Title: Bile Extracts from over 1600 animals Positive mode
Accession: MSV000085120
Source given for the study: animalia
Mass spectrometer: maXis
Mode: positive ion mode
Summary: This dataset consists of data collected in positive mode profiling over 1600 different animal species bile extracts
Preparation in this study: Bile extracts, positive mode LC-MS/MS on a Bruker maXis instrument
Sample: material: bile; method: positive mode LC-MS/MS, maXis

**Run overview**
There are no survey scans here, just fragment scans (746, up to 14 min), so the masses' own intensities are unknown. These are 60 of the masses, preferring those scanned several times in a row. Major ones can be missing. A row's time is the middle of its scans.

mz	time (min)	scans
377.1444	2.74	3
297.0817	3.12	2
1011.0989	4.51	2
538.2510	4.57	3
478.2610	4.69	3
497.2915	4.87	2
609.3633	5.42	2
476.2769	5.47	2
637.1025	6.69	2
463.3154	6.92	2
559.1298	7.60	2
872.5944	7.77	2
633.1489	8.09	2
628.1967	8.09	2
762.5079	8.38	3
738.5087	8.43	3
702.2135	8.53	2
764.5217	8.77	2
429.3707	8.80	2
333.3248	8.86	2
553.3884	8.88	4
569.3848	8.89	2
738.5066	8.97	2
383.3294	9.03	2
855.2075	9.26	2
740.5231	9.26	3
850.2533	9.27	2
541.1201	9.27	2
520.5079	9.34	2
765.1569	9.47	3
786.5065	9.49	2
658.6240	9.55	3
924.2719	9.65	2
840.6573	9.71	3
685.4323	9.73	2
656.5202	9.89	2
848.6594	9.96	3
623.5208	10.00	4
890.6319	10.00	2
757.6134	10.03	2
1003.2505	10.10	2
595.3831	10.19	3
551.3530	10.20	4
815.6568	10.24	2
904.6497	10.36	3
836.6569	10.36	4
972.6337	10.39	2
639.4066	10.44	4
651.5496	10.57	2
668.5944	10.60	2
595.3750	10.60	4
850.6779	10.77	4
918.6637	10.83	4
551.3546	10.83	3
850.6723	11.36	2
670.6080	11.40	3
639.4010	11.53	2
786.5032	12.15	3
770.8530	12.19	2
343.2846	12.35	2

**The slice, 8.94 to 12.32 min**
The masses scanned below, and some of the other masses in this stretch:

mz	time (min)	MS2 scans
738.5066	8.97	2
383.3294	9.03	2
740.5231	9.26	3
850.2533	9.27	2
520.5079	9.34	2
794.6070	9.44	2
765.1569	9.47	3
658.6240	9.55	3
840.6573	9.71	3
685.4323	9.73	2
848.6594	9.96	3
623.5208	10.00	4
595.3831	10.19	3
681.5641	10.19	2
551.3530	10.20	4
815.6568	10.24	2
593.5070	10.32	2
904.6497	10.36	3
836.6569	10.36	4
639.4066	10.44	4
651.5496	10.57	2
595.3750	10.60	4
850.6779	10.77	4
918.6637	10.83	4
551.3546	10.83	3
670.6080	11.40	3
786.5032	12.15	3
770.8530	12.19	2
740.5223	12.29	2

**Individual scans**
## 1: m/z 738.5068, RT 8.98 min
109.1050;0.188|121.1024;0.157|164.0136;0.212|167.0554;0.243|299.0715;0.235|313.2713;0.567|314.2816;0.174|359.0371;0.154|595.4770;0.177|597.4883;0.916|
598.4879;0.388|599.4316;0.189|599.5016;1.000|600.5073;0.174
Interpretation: [M+H]+ of PE 36:5, C41H72NO8P (rule-based lipid annotation).
Peak assignments:
  121.1024 C9H13+
  595.4770 C35H66NO4P+•
  597.4883 C39H65O4+
  599.5016 C39H67O4+

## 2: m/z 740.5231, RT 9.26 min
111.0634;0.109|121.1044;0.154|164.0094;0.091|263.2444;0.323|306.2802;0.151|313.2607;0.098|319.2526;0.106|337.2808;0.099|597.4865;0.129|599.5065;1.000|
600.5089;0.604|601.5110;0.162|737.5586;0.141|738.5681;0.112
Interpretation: Ion formula C41H75NO8P+; adduct and structure open. (p = 0.99). Likely class: Glycerophospholipids.
Peak assignments:
  306.2802 C20H36NO+
  319.2526 C20H33NO2+•
  599.5065 C39H67O4+
  600.5089 C35H71NO4P+

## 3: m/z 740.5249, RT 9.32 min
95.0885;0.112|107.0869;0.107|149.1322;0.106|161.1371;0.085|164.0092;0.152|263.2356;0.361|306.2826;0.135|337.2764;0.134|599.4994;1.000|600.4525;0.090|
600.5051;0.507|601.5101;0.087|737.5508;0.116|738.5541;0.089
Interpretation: [M+H]+ of PE 36:4, C41H74NO8P (rule-based lipid annotation).
Peak assignments:
  149.1322 C11H17+
  263.2356 C18H31O+

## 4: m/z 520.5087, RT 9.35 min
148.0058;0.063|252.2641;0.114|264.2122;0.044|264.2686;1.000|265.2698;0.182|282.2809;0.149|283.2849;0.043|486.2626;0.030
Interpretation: Cer 18:1;O2/16:0, C34H67NO3, [M+H-H2O]+; ceramide by its class-specific fragments.
Peak assignments:
  264.2686 C18H34N+
  282.2809 C18H36NO+

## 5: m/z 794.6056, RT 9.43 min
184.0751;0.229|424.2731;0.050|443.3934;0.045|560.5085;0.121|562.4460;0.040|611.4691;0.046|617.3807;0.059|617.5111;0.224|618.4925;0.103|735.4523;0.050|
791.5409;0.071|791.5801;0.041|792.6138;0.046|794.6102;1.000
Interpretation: Level 3: PC O-38:5 | C46H84NO7P | [M+H]+.
Peak assignments:
  184.0751 C12H10NO+
  424.2731 C24H41O4P+•
  611.4691 C35H66NO5P+•
  794.6102 precursor

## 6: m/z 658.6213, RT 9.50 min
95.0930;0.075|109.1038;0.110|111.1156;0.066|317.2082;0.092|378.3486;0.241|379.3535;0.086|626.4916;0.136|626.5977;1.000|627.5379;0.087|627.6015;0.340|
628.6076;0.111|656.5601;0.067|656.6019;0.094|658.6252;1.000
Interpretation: Likely inorganic or metal-containing ion. (p = 0.80)

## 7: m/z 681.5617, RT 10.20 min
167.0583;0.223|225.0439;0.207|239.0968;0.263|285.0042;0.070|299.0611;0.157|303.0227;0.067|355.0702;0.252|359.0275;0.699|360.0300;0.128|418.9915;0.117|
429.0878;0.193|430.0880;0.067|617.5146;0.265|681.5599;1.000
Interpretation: Likely siloxane background ion. (p = 0.95)

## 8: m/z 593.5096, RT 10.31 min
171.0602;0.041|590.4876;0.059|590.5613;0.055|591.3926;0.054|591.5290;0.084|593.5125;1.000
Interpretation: Ion formula probably C37H69O5+. This scan alone may not settle the call.

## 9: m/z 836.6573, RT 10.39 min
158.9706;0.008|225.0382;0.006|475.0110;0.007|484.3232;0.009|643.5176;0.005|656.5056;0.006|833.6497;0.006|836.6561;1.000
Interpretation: Lipid HexCer 41:1;O3 (C47H91NO9, [M+Na]+); chains and positions are not fixed. Another ion of the same compound would help confirm this. (p = 0.91).
Peak assignments:
  225.0382 C8H10NaO6+
  484.3232 C24H47NNaO7+
  643.5176 C37H71O8+
  656.5056 C35H71NNaO8+
  836.6561 precursor

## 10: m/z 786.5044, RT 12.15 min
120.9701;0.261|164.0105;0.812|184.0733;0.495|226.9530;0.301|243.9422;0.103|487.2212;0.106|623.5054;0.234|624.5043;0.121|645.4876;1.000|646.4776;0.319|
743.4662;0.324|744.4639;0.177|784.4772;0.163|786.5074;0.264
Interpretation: Ion formula C43H74NNaO8P+; adduct and structure open. (p = 0.98). Likely class: Glycerophospholipids.
Peak assignments:
  487.2212 C25H37NaO6P+
  743.4662 C41H69NaO8P+ loss of C2H5N
  786.5074 precursor

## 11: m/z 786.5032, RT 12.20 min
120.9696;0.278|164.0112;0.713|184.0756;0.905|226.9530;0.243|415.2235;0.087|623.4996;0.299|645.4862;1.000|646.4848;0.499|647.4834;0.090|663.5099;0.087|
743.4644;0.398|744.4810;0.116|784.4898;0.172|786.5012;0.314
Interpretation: Ion formula C43H74NNaO8P+; adduct and structure open. (p = 0.98). Likely class: Glycerophospholipids.
Peak assignments:
  120.9696 C2H2O4P+
  184.0756 C12H10NO+
  645.4862 C41H66NaO4+
  743.4644 C41H69NaO8P+ loss of C2H5N
  786.5012 precursor

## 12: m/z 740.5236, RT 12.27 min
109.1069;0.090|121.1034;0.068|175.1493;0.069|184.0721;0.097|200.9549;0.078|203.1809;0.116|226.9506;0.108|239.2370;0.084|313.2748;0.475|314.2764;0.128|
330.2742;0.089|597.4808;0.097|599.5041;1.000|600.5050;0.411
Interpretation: Ion formula C41H75NO8P+; adduct and structure open. (p = 1.00). Likely class: Glycerophospholipids.
Peak assignments:
  175.1493 C13H19+
  203.1809 C15H23+
  239.2370 C16H31O+
  313.2748 C19H37O3+
  599.5041 C39H67O4+

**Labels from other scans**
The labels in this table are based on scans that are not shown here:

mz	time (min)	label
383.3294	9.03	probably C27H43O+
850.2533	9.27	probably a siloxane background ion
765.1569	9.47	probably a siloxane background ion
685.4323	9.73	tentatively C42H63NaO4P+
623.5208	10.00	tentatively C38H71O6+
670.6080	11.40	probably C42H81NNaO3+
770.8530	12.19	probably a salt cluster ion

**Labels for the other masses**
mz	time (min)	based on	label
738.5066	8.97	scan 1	PE 36:5, C41H72NO8P [M+H]+
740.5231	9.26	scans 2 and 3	PE 36:4, C41H74NO8P [M+H]+
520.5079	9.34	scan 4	Cer 18:1;O2/16:0, C34H67NO3 [M+H-H2O]+
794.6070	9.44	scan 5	PC O-38:5, C46H84NO7P [M+H]+
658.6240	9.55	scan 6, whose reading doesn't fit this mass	unlabelled
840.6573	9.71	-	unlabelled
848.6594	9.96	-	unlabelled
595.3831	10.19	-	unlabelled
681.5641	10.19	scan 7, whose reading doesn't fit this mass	unlabelled
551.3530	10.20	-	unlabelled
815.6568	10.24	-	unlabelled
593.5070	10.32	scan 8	tentatively C37H69O5+
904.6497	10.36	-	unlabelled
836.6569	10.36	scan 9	likely HexCer 41:1;O3, C47H91NO9 [M+Na]+
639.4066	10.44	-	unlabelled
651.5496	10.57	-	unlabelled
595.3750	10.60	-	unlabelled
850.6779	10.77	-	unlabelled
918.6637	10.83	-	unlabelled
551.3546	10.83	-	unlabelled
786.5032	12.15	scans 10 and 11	C43H74NNaO8P+
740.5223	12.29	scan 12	C41H75NO8P+